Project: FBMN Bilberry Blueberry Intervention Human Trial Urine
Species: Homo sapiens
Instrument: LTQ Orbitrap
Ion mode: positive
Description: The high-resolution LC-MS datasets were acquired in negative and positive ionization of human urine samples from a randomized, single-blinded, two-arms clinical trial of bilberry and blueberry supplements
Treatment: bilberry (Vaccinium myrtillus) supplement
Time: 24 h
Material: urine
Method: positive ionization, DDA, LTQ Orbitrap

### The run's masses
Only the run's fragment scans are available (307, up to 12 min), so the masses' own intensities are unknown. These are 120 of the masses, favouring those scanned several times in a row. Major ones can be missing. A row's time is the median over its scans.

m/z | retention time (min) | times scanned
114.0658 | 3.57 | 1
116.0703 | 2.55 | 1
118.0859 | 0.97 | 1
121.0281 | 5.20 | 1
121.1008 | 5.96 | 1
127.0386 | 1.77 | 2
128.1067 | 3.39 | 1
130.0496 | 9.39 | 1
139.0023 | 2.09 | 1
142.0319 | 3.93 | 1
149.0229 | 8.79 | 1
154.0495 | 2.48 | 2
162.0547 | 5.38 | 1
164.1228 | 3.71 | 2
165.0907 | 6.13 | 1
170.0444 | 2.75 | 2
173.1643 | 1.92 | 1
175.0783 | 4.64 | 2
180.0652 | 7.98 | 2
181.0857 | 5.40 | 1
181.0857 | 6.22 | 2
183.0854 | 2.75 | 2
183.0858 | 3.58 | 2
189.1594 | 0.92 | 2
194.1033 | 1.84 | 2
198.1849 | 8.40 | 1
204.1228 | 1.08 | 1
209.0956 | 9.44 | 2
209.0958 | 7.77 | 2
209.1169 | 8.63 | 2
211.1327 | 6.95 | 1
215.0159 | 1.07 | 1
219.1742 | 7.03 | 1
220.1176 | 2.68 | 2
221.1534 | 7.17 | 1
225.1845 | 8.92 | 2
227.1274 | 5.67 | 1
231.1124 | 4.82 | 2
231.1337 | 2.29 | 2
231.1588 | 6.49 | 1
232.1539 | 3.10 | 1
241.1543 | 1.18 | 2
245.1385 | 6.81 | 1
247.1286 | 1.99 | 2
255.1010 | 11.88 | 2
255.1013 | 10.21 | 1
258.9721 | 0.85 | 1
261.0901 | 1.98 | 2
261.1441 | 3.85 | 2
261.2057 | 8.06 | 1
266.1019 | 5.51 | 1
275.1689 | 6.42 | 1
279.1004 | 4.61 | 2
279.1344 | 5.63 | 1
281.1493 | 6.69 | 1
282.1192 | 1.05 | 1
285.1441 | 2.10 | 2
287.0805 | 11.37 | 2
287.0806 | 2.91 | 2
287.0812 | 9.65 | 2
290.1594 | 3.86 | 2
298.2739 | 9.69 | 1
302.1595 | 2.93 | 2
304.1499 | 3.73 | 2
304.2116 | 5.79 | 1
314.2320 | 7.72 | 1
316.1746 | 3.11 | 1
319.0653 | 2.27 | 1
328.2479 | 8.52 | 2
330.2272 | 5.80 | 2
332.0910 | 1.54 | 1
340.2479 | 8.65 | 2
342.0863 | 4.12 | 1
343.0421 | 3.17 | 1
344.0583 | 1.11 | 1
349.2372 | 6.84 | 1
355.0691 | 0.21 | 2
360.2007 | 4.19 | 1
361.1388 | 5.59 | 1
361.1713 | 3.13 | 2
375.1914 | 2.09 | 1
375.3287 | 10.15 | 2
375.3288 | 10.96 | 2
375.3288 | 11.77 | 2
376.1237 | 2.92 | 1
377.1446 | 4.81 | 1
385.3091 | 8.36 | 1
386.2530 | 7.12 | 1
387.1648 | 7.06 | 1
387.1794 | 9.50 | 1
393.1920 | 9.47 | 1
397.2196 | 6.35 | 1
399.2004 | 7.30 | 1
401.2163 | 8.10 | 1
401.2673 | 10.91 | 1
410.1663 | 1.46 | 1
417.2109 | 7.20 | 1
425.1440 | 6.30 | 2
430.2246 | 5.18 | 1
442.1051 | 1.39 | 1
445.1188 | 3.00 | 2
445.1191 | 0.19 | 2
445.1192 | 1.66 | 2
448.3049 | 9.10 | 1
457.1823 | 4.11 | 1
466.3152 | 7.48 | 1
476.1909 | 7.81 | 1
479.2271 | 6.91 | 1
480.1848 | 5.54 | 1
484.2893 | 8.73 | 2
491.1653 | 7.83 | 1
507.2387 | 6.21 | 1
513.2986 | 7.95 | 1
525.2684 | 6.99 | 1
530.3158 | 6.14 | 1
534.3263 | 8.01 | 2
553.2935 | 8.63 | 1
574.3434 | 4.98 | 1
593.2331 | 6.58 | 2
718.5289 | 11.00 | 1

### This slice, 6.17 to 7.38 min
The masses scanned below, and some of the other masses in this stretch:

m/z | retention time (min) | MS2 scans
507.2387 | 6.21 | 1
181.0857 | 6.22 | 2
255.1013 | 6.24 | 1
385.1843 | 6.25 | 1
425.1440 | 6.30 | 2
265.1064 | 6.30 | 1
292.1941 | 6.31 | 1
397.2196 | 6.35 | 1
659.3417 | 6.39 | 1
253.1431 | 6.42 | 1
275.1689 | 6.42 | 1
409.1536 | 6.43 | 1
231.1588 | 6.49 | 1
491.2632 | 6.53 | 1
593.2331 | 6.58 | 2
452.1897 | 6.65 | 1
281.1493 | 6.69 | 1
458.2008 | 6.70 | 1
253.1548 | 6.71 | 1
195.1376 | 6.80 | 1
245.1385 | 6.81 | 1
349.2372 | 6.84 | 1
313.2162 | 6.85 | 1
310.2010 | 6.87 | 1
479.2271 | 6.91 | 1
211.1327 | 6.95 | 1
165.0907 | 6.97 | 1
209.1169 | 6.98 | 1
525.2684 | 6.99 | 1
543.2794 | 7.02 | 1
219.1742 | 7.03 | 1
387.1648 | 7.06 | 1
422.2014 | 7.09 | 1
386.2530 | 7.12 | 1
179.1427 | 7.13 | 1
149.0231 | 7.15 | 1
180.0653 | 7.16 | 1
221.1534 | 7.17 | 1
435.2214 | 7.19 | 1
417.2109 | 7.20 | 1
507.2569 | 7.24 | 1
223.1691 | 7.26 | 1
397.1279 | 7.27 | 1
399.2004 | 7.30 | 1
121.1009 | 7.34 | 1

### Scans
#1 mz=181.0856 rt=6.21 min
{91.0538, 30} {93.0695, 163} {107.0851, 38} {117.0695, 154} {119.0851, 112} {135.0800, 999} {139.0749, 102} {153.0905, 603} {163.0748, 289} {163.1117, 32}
C10H13O3+; most likely C10H12O3 as [M+H]+. No structure assigned. Confidence 0.89.
Annotated peaks:
  163.0748 C10H11O2+
  153.0905 C9H13O2+
  139.0749 C8H11O2+
  135.0800 C9H11O+
  119.0851 C9H11+
  117.0695 C9H9+
  93.0695 C7H9+

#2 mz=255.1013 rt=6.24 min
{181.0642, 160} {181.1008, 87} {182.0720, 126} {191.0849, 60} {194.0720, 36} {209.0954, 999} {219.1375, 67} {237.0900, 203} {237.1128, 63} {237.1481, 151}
C16H15O3+; most likely C16H14O3 as [M+H]+. No structure assigned. Confidence 0.72.
Annotated peaks:
  237.0900 C16H13O2+
  209.0954 C15H13O+
  191.0849 C15H11+
  182.0720 C13H10O+•
  181.1008 C14H13+
  181.0642 C13H9O+

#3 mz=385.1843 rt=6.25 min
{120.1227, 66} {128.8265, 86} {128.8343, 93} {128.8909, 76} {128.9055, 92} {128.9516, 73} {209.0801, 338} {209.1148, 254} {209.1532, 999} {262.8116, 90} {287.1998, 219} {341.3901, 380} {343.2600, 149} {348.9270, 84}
Tentative composition C19H29O8+. This scan alone may not settle the call. Confidence 0.76.
Annotated peaks:
  209.1532 C13H21O2+
  209.0801 C11H13O4+

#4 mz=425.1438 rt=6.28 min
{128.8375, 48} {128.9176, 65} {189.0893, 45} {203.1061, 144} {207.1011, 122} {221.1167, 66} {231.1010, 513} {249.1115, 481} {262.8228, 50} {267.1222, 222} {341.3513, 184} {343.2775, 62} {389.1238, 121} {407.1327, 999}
Ion formula C20H25O10+; adduct and structure open. Confidence 1.00.
Annotated peaks:
  407.1327 C20H23O9+
  267.1222 C14H19O5+
  249.1115 C14H17O4+
  231.1010 C14H15O3+
  221.1167 C13H17O3+
  207.1011 C12H15O3+
  203.1061 C13H15O2+

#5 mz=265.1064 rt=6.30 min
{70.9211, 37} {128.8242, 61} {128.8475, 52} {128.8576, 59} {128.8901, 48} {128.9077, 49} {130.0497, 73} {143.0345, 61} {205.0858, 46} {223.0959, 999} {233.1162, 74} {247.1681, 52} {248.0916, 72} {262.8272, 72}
C14H17O5+; most likely C14H16O5 as [M+H]+. No structure assigned. Confidence 0.70.
Annotated peaks:
  223.0959 C12H15O4+
  205.0858 C12H13O3+
  143.0345 C6H7O4+

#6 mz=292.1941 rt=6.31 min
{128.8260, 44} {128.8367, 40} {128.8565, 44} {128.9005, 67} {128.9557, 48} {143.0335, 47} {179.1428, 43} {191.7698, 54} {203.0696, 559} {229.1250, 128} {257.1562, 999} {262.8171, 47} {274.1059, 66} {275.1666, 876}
Tentative composition C14H30NO3S+. This scan alone may not settle the call. Confidence 0.77.
Annotated peaks:
  275.1666 C14H27O3S+
  257.1562 C14H25O2S+
  229.1250 C12H21O2S+
  179.1428 C12H19O+

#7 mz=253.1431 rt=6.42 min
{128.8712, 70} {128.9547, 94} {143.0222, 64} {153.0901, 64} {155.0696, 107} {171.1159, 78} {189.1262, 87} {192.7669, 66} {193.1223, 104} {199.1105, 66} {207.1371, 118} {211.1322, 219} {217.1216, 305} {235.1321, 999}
C14H21O4+; most likely C14H20O4 as [M+H]+. No structure assigned. Confidence 0.95.
Annotated peaks:
  235.1321 C14H19O3+
  217.1216 C14H17O2+
  211.1322 C12H19O3+
  207.1371 C13H19O2+
  199.1105 C14H15O+
  193.1223 C12H17O2+
  189.1262 C13H17O+
  171.1159 C13H15+
  155.0696 C8H11O3+
  153.0901 C9H13O2+

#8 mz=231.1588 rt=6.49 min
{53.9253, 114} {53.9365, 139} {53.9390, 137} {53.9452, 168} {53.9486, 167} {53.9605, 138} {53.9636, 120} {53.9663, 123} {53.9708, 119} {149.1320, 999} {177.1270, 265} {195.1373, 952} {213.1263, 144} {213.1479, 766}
C12H23O4+; most likely C12H22O4 as [M+H]+. No structure assigned. Confidence 0.90.
Annotated peaks:
  213.1479 C12H21O3+
  195.1373 C12H19O2+
  177.1270 C12H17O+
  149.1320 C11H17+
Possible structures for C12H22O4 [M+H]+ (probability):
  Dodecanedioic acid, O=C(O)CCCCCCCCCCC(=O)O 0.24
  Virginiamycin butanolide D, CCCCCCC(O)C1C(=O)OCC1CO 0.03
  none of these 0.73

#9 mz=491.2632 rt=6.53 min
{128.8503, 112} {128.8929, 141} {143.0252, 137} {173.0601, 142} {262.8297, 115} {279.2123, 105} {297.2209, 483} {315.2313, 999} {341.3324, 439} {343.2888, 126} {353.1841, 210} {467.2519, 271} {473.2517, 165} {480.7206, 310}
Tentative composition C27H39O8+. Much of the strong signal is not assigned to this ion.

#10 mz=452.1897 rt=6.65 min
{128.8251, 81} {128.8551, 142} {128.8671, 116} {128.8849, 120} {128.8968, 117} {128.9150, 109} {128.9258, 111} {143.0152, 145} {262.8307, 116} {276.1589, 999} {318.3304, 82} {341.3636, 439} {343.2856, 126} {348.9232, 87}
Tentative composition C22H30NO9+. This scan alone may not settle the call. Much of the strong signal is not assigned to this ion.

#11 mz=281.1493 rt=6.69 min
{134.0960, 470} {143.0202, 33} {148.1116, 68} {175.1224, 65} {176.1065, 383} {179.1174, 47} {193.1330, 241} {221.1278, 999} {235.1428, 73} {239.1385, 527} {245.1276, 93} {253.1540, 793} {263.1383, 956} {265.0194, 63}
Tentative composition C14H21N2O4+. The call may need more than this one scan. Confidence 0.62.
Annotated peaks:
  263.1383 C14H19N2O3+
  253.1540 C13H21N2O3+
  245.1276 C14H17N2O2+
  239.1385 C12H19N2O3+
  235.1428 C13H19N2O2+
  221.1278 C12H17N2O2+
  193.1330 C11H17N2O+
  179.1174 C10H15N2O+
  176.1065 C11H14NO+
  175.1224 C11H15N2+
  148.1116 C10H14N+
  134.0960 C9H12N+
Possible structures for C14H20N2O4 [M+H]+ (probability):
  Tyrosyl-Valine, CC(C)C(NC(=O)C(N)Cc1ccc(O)cc1)C(=O)O 0.24
  none of these 0.76

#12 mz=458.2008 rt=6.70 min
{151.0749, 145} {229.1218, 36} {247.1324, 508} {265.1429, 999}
C21H32NO10+; most likely C21H28O10 as [M+NH4]+. No structure assigned. Confidence 0.98.
Annotated peaks:
  265.1429 C15H21O4+
  247.1324 C15H19O3+
  151.0749 C9H11O2+
Possible structures for C21H28O10 [M+NH4]+ (probability):
  gamma-CEHC glucuronide, Cc1c(OC2OC(C(=O)O)C(O)C(O)C2O)cc2c(c1C)OC(C)(CCC(=O)O)CC2 0.20
  none of these 0.80

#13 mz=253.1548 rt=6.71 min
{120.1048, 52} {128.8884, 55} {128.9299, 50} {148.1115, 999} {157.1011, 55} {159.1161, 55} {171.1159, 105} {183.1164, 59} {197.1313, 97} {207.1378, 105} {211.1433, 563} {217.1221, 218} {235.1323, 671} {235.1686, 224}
Tentative composition C13H21N2O3+. Confidence 0.86. Likely class: Carboxylic acids and derivatives. This scan alone may not settle the call.
Annotated peaks:
  211.1433 C11H19N2O2+
  159.1161 C12H15+
  157.1011 C12H13+
  148.1115 C10H14N+

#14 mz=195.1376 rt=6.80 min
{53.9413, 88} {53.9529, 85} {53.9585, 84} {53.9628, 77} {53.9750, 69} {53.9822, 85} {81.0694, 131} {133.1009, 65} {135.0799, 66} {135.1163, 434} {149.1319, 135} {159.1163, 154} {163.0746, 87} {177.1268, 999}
C12H19O2+; most likely C12H18O2 as [M+H]+. No structure assigned. Confidence 0.71.
Annotated peaks:
  177.1268 C12H17O+
  159.1163 C12H15+
  149.1319 C11H17+
  135.1163 C10H15+
  135.0799 C9H11O+
  133.1009 C10H13+
  81.0694 C6H9+

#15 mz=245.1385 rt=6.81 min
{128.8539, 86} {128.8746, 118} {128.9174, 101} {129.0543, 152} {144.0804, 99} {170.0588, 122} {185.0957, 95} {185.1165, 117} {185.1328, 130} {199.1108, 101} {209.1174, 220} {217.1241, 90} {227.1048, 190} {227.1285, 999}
Ion formula C12H21O5+; adduct and structure open. Another ion of the same compound would help confirm this.

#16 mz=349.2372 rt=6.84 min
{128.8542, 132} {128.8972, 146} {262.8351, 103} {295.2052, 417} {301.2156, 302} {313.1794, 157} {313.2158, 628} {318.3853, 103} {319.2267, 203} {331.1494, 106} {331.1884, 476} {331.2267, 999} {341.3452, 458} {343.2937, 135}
C21H33O4+; most likely C21H32O4 as [M+H]+. No structure assigned. Confidence 0.91. Likely class: Steroids and steroid derivatives.
Annotated peaks:
  331.2267 C21H31O3+
  319.2267 C20H31O3+
  313.2158 C21H29O2+
  301.2156 C20H29O2+
  295.2052 C21H27O+
Possible structures for C21H32O4 [M+H]+ (probability):
  Alfadolone, CC12CC(=O)C3C(CCC4CC(O)CCC43C)C1CCC2C(=O)CO 0.32
  CC(=O)C1(O)CCC2C3CCC4CC(O)CCC4(C)C3C(=O)CC21C 0.22
  3,17,20-trihydroxy-pregn-5-en-11-one, CC(O)C1(O)CCC2C3CC=C4CC(O)CCC4(C)C3C(=O)CC21C 0.07
  none of these 0.39

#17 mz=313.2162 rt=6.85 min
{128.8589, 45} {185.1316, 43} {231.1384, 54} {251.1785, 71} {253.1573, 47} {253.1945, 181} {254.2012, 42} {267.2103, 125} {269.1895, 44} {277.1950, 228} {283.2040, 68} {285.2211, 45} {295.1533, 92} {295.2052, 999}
Ion formula C21H29O2+; adduct and structure open. Confidence 1.00.
Annotated peaks:
  295.2052 C21H27O+
  285.2211 C20H29O+
  283.2040 C20H27O+
  277.1950 C21H25+
  269.1895 C19H25O+
  267.2103 C20H27+
  253.1945 C19H25+
  253.1573 C18H21O+
  251.1785 C19H23+
  231.1384 C15H19O2+
  185.1316 C14H17+

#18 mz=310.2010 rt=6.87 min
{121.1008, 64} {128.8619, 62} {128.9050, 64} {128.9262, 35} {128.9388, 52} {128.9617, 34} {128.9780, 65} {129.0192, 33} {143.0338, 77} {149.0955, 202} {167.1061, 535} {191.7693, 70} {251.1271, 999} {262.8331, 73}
Tentative composition C17H28NO4+. This scan alone may not settle the call. Confidence 0.87.
Annotated peaks:
  251.1271 C14H19O4+
  167.1061 C10H15O2+
  149.0955 C10H13O+
  143.0338 C6H7O4+
  121.1008 C9H13+

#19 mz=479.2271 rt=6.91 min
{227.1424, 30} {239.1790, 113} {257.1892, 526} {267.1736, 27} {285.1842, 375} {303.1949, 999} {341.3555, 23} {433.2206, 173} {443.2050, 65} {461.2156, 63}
Ion formula C25H35O9+; adduct and structure open. Confidence 0.99.
Annotated peaks:
  461.2156 C25H33O8+
  443.2050 C25H31O7+
  433.2206 C24H33O7+
  303.1949 C19H27O3+
  285.1842 C19H25O2+
  257.1892 C18H25O+
  239.1790 C18H23+

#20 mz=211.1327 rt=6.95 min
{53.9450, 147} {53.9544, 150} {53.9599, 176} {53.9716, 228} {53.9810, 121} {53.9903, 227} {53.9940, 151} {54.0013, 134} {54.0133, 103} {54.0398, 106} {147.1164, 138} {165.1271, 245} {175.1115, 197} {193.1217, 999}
C12H19O3+; most likely C12H18O3 as [M+H]+. No structure assigned. Much of the strong signal is not assigned to this ion.

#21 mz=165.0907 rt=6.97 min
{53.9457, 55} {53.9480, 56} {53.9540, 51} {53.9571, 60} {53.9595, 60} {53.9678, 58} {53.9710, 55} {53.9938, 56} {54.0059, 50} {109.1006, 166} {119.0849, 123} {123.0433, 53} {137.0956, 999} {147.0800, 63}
C10H13O2+; most likely C10H12O2 as [M+H]+. No structure assigned. Confidence 0.79.
Annotated peaks:
  147.0800 C10H11O+
  137.0956 C9H13O+
  123.0433 C7H7O2+
  119.0849 C9H11+
  109.1006 C8H13+

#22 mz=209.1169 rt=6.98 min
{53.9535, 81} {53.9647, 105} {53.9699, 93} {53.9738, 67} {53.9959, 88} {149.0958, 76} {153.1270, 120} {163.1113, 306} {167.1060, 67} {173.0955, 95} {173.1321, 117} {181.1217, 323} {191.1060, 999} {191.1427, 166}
Ion formula C12H17O3+; adduct and structure open. Confidence 1.00.
Annotated peaks:
  191.1060 C12H15O2+
  181.1217 C11H17O2+
  173.0955 C12H13O+
  167.1060 C10H15O2+
  163.1113 C11H15O+
  153.1270 C10H17O+
  149.0958 C10H13O+

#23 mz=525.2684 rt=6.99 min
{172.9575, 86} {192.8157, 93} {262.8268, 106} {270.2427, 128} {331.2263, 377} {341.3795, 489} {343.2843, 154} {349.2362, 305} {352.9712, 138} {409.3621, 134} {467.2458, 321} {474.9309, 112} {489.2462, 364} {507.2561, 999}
Tentative composition C27H41O10+. This scan alone may not settle the call. Confidence 0.88.
Annotated peaks:
  507.2561 C27H39O9+
  489.2462 C27H37O8+
  349.2362 C21H33O4+
  331.2263 C21H31O3+
Possible structures (probability):
  CC12CC(=O)C3C(CCC4CC(O)CCC43C)C1CCC2C(=O)COC1OC(C(=O)O)C(O)C(O)C1O as [M+H]+ 0.11
  Cortolone-3-glucuronide, CC12CC(OC3OC(C(=O)O)C(O)C(O)C3O)CCC1CCC1C2C(=O)CC2(C)C1CCC2(O)C(O)CO as [M+H-H2O]+ 0.06
  none of these 0.83

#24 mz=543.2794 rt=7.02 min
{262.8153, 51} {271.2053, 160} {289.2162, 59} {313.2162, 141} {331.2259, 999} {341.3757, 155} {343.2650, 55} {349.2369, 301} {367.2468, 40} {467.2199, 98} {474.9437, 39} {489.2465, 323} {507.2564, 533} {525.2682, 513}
Ion formula C27H43O11+; adduct and structure open. Confidence 0.99.
Annotated peaks:
  525.2682 C27H41O10+
  507.2564 C27H39O9+
  489.2465 C27H37O8+
  367.2468 C21H35O5+
  349.2369 C21H33O4+
  331.2259 C21H31O3+
  313.2162 C21H29O2+
  289.2162 C19H29O2+
  271.2053 C19H27O+
Possible structures for C27H42O11 [M+H]+ (probability):
  Cortolone-3-glucuronide, CC12CC(OC3OC(C(=O)O)C(O)C(O)C3O)CCC1CCC1C2C(=O)CC2(C)C1CCC2(O)C(O)CO 0.28
  CC12CCC(OC3OC(C(=O)O)C(O)C(O)C3O)CC1CCC1C2C(=O)CC2(C)C1CCC2(O)C(O)CO 0.17
  none of these 0.55

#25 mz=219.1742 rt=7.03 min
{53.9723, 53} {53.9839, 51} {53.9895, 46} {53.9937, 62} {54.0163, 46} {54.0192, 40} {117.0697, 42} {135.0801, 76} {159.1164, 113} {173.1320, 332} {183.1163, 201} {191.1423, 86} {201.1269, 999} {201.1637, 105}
C15H23O+; most likely C15H22O as [M+H]+. No structure assigned. Much of the strong signal is not assigned to this ion.

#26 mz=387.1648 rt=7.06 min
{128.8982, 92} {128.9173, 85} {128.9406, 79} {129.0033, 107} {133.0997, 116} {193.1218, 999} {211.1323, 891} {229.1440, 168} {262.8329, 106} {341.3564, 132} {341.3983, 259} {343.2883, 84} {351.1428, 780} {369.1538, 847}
C18H27O9+; most likely C18H26O9 as [M+H]+. No structure assigned. Confidence 0.74.
Annotated peaks:
  369.1538 C18H25O8+
  351.1428 C18H23O7+
  211.1323 C12H19O3+
  193.1218 C12H17O2+

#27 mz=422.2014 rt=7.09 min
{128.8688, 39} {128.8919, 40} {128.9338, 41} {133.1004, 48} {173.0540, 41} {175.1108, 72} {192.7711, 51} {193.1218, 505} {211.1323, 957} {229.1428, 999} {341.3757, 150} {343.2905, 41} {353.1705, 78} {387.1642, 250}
C18H32NO10+; most likely C18H28O10 as [M+NH4]+. No structure assigned. Confidence 0.82.
Annotated peaks:
  387.1642 C18H27O9+
  229.1428 C12H21O4+
  211.1323 C12H19O3+
  193.1218 C12H17O2+
  175.1108 C12H15O+
  133.1004 C10H13+

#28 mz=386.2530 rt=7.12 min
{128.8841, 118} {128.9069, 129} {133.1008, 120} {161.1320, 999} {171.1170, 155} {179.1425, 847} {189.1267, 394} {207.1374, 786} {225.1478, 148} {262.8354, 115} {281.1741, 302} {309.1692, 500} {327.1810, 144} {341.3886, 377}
Ion formula C20H36NO6+; adduct and structure open. Confidence 0.99.
Annotated peaks:
  309.1692 C17H25O5+
  281.1741 C16H25O4+
  225.1478 C13H21O3+
  207.1374 C13H19O2+
  189.1267 C13H17O+
  179.1425 C12H19O+
  171.1170 C13H15+
  161.1320 C12H17+
  133.1008 C10H13+

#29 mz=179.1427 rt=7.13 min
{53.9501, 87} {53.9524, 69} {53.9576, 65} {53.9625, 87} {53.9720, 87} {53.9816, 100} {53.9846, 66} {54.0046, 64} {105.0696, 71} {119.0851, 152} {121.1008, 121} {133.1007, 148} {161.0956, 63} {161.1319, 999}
C12H19O+; most likely C12H18O as [M+H]+. No structure assigned. Confidence 0.80.
Annotated peaks:
  161.1319 C12H17+
  133.1007 C10H13+
  121.1008 C9H13+
  119.0851 C9H11+
  105.0696 C8H9+

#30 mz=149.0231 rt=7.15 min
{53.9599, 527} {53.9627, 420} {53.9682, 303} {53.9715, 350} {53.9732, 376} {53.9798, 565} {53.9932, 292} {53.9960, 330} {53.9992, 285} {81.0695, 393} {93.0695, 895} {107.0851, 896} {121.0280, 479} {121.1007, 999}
Tentative composition C8H5O3+. This scan alone may not settle the call. Much of the strong signal is not assigned to this ion.

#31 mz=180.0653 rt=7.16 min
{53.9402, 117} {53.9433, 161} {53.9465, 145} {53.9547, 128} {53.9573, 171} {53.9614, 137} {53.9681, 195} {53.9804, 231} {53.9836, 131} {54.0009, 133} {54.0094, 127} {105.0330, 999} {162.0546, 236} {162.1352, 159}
[M+H]+ of C9H9NO3; best candidate, uncertain: Hippuric acid, O=C(O)CNC(=O)c1ccccc1. Much of the strong signal is not assigned to this ion.

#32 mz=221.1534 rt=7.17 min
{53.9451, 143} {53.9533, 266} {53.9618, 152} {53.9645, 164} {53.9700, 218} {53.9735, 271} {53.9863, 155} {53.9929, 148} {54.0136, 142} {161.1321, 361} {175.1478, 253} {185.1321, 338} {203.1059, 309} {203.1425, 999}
Ion formula C14H21O2+; adduct and structure open. Much of the strong signal is not assigned to this ion.

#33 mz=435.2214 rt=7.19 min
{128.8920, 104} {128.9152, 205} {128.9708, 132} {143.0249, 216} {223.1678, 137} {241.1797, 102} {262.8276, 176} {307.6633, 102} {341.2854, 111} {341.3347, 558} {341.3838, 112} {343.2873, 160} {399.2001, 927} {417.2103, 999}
Losses from the precursor: H2O to 417.2103, 2 H2O to 399.2001.

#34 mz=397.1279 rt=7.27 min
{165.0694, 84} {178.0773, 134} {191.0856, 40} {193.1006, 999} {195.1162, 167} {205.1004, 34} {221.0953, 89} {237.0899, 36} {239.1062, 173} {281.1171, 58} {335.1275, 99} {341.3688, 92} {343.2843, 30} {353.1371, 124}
The ion is best explained as C22H21O7+.
Annotated peaks:
  353.1371 C21H21O5+
  335.1275 C21H19O4+
  281.1171 C18H17O3+
  239.1062 C16H15O2+
  221.0953 C16H13O+
  195.1162 C15H15+
  193.1006 C15H13+
  178.0773 C14H10+•
  165.0694 C13H9+

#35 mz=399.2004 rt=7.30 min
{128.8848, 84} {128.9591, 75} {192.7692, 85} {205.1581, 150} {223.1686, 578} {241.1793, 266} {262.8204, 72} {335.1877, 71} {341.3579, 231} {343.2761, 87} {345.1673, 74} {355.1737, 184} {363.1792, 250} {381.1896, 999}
Ion formula C20H31O8+; adduct and structure open. Confidence 0.93.
Annotated peaks:
  381.1896 C20H29O7+
  363.1792 C20H27O6+
  355.1737 C18H27O7+
  241.1793 C14H25O3+
  223.1686 C14H23O2+
  205.1581 C14H21O+

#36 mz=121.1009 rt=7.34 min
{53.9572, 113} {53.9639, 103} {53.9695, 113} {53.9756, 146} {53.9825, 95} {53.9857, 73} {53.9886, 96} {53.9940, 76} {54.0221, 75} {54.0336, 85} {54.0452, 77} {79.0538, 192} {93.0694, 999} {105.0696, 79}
Tentative composition C9H13+. Confidence 0.83.
Annotated peaks:
  105.0696 C8H9+
  93.0694 C7H9+
  79.0538 C6H7+

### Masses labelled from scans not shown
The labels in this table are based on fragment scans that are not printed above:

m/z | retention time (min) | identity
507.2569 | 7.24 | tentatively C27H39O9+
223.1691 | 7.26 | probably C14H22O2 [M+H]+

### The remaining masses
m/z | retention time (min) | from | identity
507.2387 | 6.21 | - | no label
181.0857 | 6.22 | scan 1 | probably C10H12O3 [M+H]+
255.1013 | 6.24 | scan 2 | probably C16H14O3 [M+H]+
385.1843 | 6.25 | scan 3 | tentatively C19H29O8+
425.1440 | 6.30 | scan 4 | C20H25O10+
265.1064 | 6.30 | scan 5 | probably C14H16O5 [M+H]+
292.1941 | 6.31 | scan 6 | tentatively C14H30NO3S+
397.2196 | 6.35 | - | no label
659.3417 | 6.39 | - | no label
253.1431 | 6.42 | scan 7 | probably C14H20O4 [M+H]+
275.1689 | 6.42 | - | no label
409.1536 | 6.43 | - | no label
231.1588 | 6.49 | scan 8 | probably C12H22O4 [M+H]+
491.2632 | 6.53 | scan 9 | tentatively C27H39O8+ (the spectrum may be mixed)
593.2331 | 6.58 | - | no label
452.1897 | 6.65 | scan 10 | tentatively C22H30NO9+ (the spectrum may be mixed)
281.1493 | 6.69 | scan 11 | tentatively C14H21N2O4+
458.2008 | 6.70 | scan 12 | probably C21H28O10 [M+NH4]+
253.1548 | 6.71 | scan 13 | tentatively C13H21N2O3+
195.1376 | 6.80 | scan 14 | probably C12H18O2 [M+H]+
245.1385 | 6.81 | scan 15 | probably C12H21O5+
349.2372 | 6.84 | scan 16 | probably C21H32O4 [M+H]+
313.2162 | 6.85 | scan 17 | C21H29O2+
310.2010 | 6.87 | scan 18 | tentatively C17H28NO4+
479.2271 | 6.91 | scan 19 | C25H35O9+
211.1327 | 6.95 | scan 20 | probably C12H18O3 [M+H]+ (the spectrum may be mixed)
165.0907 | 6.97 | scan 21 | probably C10H12O2 [M+H]+
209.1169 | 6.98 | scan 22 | C12H17O3+
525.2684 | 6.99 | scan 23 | tentatively C27H41O10+
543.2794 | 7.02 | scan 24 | C27H43O11+
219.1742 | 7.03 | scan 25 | probably C15H22O [M+H]+ (the spectrum may be mixed)
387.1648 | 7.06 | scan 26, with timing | probably [M+H-H2O]+ of the molecule that gives 422.2014 (C18H28O10)
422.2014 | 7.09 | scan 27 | probably C18H28O10 [M+NH4]+
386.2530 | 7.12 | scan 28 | C20H36NO6+
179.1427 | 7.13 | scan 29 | probably C12H18O [M+H]+
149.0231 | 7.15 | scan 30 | tentatively C8H5O3+ (the spectrum may be mixed)
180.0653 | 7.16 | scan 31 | tentatively Hippuric acid, C9H9NO3 [M+H]+ (the spectrum may be mixed)
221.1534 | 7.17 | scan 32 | probably C14H21O2+ (the spectrum may be mixed)
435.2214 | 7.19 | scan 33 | no label
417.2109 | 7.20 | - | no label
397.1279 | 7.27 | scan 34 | C22H21O7+
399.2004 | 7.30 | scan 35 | C20H31O8+
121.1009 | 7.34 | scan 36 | tentatively C9H13+

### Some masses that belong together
- At 7.09 min, 2 masses probably come from one molecule, C18H28O10: 422.2014 [M+NH4]+ and 387.1648 [M+H-H2O]+.